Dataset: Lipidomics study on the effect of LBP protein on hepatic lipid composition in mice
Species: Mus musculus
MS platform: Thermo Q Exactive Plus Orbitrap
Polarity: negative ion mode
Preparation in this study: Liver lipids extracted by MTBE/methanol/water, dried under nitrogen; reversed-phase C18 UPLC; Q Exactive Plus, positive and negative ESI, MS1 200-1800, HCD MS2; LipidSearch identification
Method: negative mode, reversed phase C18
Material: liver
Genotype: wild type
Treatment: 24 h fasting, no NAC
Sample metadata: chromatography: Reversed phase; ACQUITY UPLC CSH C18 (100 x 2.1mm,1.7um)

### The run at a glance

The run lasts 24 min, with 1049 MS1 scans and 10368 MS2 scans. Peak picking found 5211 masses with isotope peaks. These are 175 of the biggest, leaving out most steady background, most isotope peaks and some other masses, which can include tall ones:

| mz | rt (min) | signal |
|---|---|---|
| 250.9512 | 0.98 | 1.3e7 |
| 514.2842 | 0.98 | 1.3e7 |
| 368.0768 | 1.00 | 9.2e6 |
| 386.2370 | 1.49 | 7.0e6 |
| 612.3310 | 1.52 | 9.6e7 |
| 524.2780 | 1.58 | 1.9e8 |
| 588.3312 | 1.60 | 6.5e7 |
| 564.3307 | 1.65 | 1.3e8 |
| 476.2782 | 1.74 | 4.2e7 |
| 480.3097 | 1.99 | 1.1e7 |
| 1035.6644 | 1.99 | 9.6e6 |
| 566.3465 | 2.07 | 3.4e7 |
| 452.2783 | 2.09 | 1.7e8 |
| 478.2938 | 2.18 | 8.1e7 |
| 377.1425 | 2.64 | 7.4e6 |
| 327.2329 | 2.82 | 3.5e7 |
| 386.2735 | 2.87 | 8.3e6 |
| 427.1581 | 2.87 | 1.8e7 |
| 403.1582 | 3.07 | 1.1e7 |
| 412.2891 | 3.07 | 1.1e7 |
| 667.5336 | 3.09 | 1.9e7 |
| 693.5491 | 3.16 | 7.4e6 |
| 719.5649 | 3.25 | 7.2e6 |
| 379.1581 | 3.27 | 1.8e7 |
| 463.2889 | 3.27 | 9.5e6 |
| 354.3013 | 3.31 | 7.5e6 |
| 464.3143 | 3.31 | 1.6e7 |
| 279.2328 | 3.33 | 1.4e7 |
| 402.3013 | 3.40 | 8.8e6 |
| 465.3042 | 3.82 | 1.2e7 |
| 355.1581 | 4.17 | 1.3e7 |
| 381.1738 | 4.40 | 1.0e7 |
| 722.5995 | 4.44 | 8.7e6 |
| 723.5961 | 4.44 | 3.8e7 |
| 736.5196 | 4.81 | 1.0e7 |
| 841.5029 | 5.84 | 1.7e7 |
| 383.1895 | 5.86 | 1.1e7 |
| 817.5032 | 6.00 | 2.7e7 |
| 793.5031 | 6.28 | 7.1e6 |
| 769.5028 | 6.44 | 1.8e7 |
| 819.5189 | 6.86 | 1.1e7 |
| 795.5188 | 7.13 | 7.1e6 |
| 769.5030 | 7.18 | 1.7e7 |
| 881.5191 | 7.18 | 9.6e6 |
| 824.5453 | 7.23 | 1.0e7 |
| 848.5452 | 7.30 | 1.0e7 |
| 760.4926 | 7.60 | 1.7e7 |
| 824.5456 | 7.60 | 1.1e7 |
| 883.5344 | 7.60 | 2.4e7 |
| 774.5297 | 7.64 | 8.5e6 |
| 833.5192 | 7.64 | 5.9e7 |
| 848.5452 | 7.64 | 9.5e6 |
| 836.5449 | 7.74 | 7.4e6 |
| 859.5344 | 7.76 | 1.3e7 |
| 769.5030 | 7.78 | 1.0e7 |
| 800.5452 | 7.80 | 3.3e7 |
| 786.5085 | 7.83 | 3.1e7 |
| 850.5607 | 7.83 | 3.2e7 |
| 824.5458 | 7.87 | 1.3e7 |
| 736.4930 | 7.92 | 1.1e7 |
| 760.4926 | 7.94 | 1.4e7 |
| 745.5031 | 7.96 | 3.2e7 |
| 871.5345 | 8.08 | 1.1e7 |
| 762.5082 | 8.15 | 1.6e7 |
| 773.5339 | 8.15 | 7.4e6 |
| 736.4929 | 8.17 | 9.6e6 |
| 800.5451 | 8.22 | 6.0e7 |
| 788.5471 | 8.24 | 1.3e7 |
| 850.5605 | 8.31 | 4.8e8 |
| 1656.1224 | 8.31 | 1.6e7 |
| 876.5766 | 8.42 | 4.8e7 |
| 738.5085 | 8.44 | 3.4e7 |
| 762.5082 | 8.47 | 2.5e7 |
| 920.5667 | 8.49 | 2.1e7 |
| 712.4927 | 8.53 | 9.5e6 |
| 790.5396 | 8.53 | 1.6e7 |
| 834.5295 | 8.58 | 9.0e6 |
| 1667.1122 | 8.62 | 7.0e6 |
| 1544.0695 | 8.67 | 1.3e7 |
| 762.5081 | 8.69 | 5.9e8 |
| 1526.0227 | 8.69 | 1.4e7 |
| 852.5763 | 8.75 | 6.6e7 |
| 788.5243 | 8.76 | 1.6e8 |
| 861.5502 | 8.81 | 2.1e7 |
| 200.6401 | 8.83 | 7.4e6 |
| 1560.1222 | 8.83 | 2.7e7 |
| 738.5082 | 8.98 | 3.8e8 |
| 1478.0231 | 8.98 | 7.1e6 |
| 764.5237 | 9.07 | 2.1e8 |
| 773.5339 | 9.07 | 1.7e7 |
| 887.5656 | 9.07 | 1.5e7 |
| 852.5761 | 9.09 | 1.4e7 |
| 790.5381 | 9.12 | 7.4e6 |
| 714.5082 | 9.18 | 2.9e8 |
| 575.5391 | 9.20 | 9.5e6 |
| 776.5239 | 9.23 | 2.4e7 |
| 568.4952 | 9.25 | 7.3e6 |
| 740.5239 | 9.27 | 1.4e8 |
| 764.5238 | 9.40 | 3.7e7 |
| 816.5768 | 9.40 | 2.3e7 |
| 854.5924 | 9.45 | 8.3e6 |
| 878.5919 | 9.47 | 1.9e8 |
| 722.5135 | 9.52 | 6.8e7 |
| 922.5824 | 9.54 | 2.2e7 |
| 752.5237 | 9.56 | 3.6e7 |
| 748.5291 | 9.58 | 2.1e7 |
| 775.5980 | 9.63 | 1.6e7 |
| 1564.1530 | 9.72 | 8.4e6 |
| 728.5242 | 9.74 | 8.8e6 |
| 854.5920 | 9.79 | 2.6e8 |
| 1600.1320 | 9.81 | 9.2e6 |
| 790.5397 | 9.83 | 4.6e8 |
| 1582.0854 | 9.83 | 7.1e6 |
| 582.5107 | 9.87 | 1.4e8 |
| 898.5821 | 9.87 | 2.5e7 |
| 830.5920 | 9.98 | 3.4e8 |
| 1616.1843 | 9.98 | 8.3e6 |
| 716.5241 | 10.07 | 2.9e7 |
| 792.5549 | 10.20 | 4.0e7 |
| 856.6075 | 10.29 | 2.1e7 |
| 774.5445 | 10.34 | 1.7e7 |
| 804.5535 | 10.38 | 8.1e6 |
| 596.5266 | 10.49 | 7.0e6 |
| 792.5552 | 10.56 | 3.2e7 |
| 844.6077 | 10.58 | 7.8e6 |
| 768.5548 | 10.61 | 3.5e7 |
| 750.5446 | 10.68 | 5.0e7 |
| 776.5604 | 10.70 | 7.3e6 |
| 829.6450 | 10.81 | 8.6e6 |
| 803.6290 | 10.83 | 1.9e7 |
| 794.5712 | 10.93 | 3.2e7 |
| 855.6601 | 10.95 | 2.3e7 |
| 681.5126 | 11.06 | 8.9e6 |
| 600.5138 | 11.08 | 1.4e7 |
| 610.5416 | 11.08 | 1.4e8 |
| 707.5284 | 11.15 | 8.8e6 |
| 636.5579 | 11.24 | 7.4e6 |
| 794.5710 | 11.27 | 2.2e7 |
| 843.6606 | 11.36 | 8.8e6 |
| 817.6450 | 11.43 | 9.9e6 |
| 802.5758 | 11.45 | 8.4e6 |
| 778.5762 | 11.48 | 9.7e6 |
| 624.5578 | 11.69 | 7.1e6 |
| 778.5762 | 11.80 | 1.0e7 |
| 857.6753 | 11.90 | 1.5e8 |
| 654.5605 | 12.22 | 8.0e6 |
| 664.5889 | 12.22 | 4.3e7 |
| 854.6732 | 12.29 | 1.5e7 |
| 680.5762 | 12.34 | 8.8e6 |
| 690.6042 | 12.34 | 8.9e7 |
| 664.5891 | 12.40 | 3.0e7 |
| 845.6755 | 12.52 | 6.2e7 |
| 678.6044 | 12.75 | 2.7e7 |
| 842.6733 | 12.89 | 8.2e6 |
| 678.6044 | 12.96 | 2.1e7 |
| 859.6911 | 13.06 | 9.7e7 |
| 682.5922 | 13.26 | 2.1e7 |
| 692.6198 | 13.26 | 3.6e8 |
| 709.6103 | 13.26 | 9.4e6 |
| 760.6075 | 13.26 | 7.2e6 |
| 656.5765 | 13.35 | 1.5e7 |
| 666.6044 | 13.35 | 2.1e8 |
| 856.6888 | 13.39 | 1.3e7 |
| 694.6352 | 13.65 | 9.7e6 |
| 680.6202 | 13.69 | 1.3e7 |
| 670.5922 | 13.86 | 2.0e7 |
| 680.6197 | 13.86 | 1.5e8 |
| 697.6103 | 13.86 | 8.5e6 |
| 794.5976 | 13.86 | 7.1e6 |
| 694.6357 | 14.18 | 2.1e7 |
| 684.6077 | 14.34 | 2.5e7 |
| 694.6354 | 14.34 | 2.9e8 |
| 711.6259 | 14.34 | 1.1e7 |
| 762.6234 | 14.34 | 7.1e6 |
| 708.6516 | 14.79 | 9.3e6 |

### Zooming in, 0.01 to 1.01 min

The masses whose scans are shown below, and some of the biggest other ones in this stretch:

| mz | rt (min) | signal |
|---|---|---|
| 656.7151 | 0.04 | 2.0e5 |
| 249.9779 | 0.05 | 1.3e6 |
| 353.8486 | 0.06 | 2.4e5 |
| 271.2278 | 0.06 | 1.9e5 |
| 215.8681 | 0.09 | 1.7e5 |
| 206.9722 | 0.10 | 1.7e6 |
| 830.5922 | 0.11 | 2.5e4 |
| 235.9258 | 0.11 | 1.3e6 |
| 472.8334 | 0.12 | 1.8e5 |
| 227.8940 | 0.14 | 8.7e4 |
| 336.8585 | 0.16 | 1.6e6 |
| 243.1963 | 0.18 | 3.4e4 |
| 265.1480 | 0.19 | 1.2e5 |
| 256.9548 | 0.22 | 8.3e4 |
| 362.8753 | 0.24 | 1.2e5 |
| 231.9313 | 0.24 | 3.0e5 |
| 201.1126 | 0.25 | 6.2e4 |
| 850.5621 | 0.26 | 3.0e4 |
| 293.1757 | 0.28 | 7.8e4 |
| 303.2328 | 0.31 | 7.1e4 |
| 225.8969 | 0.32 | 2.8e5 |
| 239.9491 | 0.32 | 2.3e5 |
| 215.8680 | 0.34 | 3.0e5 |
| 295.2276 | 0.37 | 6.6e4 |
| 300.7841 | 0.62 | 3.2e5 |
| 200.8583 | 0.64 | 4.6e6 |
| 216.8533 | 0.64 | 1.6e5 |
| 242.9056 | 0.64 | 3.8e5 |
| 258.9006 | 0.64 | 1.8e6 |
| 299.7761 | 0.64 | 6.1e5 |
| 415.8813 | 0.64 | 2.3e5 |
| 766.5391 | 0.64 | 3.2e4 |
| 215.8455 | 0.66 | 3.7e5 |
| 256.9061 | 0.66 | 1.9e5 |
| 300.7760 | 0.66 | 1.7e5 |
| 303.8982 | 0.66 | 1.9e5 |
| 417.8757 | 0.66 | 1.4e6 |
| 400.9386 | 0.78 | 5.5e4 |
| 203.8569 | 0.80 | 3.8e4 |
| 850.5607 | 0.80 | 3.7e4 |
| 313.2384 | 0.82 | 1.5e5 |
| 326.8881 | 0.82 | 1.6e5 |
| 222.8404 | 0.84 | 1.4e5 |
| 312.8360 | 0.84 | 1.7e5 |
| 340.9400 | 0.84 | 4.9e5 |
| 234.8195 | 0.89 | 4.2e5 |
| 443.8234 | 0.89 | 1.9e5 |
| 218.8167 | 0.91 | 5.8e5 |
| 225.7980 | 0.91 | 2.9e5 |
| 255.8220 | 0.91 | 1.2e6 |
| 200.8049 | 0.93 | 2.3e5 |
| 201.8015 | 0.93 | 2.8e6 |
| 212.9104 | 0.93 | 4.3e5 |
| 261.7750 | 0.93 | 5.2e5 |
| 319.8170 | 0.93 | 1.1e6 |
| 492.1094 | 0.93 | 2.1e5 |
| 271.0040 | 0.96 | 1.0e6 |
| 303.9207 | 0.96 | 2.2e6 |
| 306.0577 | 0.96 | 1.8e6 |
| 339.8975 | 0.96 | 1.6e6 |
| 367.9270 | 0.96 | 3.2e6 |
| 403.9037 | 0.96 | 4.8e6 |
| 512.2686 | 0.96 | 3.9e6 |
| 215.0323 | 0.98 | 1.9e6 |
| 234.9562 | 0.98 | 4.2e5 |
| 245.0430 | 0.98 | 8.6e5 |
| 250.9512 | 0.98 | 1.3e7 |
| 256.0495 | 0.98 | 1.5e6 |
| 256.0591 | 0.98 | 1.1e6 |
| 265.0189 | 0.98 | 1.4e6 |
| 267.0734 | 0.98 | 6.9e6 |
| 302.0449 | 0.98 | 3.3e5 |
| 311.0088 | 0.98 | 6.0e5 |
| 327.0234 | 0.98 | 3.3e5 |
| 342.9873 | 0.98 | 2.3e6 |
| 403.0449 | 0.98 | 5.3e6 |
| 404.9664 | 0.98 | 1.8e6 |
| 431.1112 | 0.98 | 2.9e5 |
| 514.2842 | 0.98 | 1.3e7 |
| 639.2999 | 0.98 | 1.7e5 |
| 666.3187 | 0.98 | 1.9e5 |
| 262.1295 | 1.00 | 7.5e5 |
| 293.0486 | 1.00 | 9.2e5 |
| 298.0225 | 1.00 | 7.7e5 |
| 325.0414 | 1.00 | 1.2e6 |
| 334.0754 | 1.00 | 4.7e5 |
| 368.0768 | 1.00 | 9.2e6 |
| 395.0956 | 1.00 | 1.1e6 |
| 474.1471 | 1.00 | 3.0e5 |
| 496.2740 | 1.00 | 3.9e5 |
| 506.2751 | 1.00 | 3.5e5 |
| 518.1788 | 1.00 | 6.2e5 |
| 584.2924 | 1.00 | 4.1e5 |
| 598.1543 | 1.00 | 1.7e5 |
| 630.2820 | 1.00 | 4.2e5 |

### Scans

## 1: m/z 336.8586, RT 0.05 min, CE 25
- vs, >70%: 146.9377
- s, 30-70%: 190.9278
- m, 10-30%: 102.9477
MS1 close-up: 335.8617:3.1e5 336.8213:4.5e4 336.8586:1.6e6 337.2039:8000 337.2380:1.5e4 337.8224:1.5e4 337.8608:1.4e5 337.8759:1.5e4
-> Likely inorganic or metal-containing ion. Confidence 0.80.

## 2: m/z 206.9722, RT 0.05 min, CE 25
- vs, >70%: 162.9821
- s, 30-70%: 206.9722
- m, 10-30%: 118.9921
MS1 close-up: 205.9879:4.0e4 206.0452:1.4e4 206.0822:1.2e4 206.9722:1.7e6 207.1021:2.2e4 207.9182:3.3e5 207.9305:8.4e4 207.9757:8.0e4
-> Likely inorganic or metal-containing ion. This scan alone may not settle the call. Confidence 0.78.

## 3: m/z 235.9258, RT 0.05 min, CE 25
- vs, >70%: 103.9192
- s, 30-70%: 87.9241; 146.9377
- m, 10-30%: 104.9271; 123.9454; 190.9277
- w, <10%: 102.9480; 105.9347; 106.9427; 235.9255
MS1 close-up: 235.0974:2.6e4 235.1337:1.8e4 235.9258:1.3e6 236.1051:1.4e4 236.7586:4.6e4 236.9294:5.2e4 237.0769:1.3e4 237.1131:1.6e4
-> Likely inorganic or metal-containing ion. Confidence 0.80.

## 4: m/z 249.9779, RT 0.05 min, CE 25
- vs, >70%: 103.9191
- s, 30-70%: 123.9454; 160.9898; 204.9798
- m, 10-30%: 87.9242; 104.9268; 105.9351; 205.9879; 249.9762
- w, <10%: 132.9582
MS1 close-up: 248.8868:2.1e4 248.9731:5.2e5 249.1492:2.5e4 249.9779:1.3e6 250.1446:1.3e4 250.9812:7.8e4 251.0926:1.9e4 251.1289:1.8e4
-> Likely inorganic or metal-containing ion. Confidence 0.80.

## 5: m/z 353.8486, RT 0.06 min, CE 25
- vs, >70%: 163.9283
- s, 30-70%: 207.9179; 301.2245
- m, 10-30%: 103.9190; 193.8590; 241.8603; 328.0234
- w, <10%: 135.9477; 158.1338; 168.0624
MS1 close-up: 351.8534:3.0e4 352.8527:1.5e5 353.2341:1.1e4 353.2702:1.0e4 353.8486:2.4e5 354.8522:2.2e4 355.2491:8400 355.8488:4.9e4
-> Likely inorganic or metal-containing ion. Confidence 0.80.

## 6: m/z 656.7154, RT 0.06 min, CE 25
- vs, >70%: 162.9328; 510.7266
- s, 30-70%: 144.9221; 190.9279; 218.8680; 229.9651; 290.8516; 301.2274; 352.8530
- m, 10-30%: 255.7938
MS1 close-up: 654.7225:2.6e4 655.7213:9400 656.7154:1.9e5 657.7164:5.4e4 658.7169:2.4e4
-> Likely inorganic or metal-containing ion. Confidence 0.65.

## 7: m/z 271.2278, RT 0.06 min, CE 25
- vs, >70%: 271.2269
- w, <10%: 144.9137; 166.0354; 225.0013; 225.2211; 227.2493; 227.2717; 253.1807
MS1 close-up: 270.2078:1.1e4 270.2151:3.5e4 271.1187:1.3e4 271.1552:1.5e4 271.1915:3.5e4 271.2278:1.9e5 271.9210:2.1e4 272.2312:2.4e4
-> Ion formula probably C16H31O3-.

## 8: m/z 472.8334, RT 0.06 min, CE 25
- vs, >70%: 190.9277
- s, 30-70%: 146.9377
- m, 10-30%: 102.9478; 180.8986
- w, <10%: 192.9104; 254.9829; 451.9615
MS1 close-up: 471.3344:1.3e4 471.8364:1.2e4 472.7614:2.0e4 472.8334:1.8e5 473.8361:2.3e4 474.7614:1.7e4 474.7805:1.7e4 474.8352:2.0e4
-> Likely inorganic or metal-containing ion. This scan alone may not settle the call. Confidence 0.78.

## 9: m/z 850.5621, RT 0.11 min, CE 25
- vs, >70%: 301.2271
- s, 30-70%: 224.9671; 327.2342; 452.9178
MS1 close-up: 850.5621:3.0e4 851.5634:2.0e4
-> Composition C47H81NO10P-; not identified further. This scan alone may not settle the call.

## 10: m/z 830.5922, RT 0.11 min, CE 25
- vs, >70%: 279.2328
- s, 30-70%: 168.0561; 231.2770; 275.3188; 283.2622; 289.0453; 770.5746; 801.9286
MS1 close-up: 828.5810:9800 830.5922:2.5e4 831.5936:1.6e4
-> Likely the lipid PC 36:2 (C44H84NO8P, [M+HCOO]-).

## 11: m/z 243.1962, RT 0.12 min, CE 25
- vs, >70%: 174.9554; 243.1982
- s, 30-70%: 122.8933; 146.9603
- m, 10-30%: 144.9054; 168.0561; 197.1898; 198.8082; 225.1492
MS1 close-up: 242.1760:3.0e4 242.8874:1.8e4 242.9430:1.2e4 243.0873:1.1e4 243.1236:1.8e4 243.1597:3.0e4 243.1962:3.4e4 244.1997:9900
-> No confident match or formula. The spectrum may be mixed.

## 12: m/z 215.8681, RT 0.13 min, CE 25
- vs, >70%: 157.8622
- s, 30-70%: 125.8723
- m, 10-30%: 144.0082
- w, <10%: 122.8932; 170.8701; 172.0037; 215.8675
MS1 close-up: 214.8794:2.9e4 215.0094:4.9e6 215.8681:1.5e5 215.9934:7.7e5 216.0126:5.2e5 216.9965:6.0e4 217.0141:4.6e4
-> Likely inorganic or metal-containing ion. Confidence 0.80. The spectrum may be mixed.

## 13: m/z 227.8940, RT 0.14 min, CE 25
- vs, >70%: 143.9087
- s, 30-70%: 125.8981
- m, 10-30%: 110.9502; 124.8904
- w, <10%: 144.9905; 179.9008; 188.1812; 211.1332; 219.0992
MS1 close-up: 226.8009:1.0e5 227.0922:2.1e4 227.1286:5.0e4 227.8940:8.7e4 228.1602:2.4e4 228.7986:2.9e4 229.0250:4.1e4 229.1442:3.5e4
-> Likely inorganic or metal-containing ion. Confidence 0.80.

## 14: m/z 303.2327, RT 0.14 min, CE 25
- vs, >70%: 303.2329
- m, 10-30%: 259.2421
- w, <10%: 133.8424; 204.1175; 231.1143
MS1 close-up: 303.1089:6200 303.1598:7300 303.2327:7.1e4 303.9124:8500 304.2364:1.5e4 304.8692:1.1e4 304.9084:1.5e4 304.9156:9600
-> Ion formula probably C20H31O2-.

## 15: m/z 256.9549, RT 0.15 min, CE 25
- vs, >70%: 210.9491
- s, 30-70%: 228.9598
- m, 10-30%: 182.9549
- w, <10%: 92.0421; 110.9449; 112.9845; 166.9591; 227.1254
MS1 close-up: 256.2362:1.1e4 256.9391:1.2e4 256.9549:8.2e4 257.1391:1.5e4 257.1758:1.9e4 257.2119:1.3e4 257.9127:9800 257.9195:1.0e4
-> Likely inorganic or metal-containing ion. Confidence 0.80. The spectrum may be mixed.

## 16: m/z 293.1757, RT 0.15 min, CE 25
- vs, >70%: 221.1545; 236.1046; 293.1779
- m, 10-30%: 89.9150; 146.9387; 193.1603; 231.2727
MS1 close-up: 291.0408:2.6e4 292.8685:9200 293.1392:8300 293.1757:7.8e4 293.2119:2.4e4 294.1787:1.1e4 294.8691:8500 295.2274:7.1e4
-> Candidate ion formulas, none certain: C17H25O4-, score 0.81. If C17H25O4-: fragment formulas: 221.1545 C14H21O2-, 193.1603 C13H21O-.

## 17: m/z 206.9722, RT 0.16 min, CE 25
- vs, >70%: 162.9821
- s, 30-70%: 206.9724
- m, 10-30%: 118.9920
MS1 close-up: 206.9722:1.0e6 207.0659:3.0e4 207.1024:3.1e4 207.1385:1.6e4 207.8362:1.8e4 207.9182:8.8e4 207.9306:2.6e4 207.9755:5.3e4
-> Likely inorganic or metal-containing ion. This scan alone may not settle the call. Confidence 0.78.

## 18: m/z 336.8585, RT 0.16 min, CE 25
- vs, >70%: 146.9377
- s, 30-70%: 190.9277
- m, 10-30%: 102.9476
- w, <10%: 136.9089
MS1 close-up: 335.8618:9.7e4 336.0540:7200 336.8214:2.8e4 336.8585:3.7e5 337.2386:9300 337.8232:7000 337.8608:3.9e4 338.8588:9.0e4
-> Likely inorganic or metal-containing ion. Confidence 0.80.

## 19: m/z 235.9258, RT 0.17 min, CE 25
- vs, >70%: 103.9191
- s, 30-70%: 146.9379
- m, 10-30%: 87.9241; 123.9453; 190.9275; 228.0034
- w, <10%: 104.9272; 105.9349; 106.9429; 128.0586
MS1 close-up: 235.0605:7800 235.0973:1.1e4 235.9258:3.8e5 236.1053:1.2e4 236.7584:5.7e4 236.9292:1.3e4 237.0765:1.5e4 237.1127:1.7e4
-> Likely inorganic or metal-containing ion. Confidence 0.80.

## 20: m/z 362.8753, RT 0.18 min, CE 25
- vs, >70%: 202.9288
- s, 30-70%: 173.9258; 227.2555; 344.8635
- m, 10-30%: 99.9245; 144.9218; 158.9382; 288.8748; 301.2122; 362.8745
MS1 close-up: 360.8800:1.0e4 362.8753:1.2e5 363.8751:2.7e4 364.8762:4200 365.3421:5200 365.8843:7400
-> Likely inorganic or metal-containing ion. Confidence 0.80.

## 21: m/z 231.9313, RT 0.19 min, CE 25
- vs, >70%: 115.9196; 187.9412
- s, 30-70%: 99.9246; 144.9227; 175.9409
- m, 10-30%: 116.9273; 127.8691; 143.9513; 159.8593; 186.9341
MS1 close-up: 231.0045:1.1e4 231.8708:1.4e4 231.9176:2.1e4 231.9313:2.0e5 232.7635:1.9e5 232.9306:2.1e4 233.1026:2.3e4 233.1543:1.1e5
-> Likely inorganic or metal-containing ion. Confidence 0.80.

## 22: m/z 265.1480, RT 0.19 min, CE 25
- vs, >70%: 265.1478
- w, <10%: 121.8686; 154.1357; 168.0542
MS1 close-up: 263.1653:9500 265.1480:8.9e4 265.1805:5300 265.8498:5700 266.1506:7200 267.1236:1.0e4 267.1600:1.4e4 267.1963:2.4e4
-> Likely inorganic or metal-containing ion. This scan alone may not settle the call. Confidence 0.78.

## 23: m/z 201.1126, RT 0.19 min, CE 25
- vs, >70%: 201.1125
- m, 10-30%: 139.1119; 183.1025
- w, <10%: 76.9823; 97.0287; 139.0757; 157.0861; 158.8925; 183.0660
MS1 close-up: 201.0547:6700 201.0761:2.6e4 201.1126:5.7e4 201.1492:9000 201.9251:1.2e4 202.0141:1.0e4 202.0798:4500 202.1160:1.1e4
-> Ion formula probably C10H17O4-. Confidence 0.69.
Peak formulas, by exact mass:
97.0287 = C5H5O2-
139.0757 = C8H11O2-
139.1119 = C9H15O-
157.0861 = C8H13O3-
183.1025 = C10H15O3-
201.1125 = precursor

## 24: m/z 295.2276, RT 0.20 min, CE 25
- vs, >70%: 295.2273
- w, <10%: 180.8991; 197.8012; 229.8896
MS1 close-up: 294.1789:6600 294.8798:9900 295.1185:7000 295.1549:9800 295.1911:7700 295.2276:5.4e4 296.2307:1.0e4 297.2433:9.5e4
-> Ion formula probably C18H31O3-. This scan alone may not settle the call.

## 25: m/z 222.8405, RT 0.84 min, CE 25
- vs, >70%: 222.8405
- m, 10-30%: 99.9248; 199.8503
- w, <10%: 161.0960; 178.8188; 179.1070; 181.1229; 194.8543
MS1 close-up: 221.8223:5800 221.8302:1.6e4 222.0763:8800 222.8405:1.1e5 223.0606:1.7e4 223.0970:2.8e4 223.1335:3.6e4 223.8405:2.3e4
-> Likely inorganic or metal-containing ion. Confidence 0.80.

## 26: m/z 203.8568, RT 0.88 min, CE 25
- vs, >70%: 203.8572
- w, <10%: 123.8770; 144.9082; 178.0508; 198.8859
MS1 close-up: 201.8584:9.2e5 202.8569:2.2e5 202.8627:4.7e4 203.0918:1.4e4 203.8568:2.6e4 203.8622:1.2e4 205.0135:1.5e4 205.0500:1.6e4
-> Likely inorganic or metal-containing ion. Confidence 0.65.

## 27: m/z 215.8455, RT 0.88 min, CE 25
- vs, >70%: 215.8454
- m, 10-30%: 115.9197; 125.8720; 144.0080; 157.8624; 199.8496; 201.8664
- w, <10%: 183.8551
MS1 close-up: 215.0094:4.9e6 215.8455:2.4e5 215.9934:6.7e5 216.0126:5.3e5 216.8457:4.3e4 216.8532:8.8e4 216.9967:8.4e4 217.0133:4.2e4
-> Likely inorganic or metal-containing ion. Confidence 0.80. The spectrum may be mixed.

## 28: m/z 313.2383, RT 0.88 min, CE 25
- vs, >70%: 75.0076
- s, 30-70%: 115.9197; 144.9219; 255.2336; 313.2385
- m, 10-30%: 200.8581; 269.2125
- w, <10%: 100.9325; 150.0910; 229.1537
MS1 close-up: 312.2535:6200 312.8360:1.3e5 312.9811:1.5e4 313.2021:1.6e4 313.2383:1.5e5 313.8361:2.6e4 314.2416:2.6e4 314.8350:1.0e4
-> C18H33O4-; most likely C18H34O4 as [M-H]-. No structure assigned. The spectrum may be mixed.

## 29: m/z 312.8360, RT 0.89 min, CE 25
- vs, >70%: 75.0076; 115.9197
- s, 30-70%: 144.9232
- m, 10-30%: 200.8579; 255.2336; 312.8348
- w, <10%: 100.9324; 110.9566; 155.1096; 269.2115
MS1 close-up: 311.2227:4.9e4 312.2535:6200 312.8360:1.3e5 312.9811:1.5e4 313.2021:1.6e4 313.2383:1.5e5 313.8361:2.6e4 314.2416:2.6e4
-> Likely inorganic or metal-containing ion. Confidence 0.80. The spectrum may be mixed.

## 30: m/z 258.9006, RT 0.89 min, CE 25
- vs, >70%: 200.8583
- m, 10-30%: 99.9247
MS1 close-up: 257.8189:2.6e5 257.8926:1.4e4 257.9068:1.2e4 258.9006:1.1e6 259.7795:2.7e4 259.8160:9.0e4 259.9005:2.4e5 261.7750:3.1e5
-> Likely inorganic or metal-containing ion. Confidence 0.80.

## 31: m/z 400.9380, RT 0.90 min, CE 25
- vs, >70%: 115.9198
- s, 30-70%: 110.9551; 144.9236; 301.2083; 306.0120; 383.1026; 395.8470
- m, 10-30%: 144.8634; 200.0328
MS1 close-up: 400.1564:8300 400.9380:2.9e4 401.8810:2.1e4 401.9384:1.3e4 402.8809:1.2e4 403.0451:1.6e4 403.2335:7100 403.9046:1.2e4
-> Likely inorganic or metal-containing ion. This scan alone may not settle the call. Confidence 0.78.

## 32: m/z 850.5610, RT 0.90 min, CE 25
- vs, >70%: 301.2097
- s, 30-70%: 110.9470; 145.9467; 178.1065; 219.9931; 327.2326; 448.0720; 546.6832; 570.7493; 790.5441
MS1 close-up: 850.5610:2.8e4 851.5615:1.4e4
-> Tentatively the lipid PE 40:6 (C45H78NO8P, [M+CH3COO]-).

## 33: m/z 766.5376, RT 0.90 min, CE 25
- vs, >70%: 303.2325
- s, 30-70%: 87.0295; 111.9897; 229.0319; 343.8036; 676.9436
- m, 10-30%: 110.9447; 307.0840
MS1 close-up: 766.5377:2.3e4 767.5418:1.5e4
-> Composition C43H77NO8P-; not identified further. This scan alone may not settle the call.

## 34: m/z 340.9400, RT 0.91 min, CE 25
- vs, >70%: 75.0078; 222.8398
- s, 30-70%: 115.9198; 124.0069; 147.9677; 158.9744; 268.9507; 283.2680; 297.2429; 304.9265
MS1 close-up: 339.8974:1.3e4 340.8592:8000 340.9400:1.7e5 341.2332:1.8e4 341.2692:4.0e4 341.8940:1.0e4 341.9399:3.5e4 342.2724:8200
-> Likely inorganic or metal-containing ion. This scan alone may not settle the call. Confidence 0.78.

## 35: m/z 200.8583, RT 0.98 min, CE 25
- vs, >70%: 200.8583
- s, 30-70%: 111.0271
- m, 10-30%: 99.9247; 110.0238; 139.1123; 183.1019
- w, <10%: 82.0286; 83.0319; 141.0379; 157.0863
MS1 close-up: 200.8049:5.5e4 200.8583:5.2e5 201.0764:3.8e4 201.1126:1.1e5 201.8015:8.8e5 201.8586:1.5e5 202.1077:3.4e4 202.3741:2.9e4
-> Likely inorganic or metal-containing ion. This scan alone may not settle the call. Confidence 0.78.

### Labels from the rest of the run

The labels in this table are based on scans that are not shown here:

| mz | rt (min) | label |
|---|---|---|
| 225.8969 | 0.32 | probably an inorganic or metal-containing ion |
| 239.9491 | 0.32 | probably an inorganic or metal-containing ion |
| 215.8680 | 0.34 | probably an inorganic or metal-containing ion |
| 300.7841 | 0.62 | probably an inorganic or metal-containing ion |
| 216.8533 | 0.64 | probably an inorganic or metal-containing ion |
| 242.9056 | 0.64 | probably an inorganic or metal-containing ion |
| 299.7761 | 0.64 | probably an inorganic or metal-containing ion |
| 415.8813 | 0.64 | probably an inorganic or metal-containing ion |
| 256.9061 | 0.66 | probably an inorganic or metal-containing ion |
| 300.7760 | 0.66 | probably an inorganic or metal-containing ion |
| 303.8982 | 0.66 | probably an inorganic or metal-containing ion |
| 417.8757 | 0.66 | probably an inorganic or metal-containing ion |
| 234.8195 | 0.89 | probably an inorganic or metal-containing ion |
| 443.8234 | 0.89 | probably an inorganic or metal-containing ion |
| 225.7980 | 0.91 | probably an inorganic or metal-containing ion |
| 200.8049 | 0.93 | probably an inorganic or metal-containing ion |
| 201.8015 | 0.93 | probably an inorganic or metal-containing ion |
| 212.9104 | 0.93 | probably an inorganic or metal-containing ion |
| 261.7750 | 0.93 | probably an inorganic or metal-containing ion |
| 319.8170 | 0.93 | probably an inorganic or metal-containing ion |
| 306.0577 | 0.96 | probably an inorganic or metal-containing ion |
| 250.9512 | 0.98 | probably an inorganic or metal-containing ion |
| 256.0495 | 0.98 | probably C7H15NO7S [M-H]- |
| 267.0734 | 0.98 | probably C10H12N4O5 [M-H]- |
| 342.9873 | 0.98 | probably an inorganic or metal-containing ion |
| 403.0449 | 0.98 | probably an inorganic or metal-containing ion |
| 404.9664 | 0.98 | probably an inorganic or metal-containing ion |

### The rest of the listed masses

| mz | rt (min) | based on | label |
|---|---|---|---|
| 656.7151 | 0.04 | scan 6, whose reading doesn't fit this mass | unassigned |
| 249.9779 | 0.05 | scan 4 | probably an inorganic or metal-containing ion |
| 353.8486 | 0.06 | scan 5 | probably an inorganic or metal-containing ion |
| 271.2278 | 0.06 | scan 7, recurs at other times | tentatively C16H31O3- (perhaps background, or a peak's tail) |
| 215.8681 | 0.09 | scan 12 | probably an inorganic or metal-containing ion |
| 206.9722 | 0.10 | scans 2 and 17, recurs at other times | probably an inorganic or metal-containing ion (perhaps background, or a peak's tail) |
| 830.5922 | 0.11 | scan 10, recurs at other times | likely PC 36:2, C44H84NO8P [M+HCOO]- (perhaps background, or a peak's tail) |
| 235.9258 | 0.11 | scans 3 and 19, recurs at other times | probably an inorganic or metal-containing ion (perhaps background, or a peak's tail) |
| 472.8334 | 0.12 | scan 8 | probably an inorganic or metal-containing ion |
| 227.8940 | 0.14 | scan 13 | probably an inorganic or metal-containing ion |
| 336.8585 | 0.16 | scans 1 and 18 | probably an inorganic or metal-containing ion |
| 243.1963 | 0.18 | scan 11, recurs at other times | unassigned (perhaps background, or a peak's tail) |
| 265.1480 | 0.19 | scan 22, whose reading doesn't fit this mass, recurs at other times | unassigned (perhaps background, or a peak's tail) |
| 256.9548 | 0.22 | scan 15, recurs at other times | probably an inorganic or metal-containing ion (perhaps background, or a peak's tail) |
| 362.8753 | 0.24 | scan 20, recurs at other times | probably an inorganic or metal-containing ion (perhaps background, or a peak's tail) |
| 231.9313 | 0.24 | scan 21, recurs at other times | probably an inorganic or metal-containing ion (perhaps background, or a peak's tail) |
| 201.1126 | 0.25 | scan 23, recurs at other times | tentatively C10H17O4- (perhaps background, or a peak's tail) |
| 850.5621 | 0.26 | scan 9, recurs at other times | probably C47H81NO10P- (perhaps background, or a peak's tail) |
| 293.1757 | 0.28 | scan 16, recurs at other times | unassigned (perhaps background, or a peak's tail) |
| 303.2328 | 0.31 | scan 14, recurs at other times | tentatively C20H31O2- (perhaps background, or a peak's tail) |
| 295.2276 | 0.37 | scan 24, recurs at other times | tentatively C18H31O3- (perhaps background, or a peak's tail) |
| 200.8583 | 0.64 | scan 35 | probably an inorganic or metal-containing ion |
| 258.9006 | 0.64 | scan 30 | probably an inorganic or metal-containing ion |
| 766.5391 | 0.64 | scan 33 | probably C43H77NO8P- |
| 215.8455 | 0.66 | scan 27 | probably an inorganic or metal-containing ion |
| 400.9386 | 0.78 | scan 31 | probably an inorganic or metal-containing ion |
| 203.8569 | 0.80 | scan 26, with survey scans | probably an isotope peak of 201.8585 |
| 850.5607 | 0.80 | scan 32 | tentatively PE 40:6, C45H78NO8P [M+CH3COO]- |
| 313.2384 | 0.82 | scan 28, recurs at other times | probably C18H34O4 [M-H]- (the spectrum may be mixed) (perhaps background, or a peak's tail) |
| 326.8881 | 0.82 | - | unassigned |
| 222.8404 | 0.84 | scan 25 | probably an inorganic or metal-containing ion |
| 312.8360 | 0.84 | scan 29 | probably an inorganic or metal-containing ion |
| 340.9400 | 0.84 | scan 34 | probably an inorganic or metal-containing ion |
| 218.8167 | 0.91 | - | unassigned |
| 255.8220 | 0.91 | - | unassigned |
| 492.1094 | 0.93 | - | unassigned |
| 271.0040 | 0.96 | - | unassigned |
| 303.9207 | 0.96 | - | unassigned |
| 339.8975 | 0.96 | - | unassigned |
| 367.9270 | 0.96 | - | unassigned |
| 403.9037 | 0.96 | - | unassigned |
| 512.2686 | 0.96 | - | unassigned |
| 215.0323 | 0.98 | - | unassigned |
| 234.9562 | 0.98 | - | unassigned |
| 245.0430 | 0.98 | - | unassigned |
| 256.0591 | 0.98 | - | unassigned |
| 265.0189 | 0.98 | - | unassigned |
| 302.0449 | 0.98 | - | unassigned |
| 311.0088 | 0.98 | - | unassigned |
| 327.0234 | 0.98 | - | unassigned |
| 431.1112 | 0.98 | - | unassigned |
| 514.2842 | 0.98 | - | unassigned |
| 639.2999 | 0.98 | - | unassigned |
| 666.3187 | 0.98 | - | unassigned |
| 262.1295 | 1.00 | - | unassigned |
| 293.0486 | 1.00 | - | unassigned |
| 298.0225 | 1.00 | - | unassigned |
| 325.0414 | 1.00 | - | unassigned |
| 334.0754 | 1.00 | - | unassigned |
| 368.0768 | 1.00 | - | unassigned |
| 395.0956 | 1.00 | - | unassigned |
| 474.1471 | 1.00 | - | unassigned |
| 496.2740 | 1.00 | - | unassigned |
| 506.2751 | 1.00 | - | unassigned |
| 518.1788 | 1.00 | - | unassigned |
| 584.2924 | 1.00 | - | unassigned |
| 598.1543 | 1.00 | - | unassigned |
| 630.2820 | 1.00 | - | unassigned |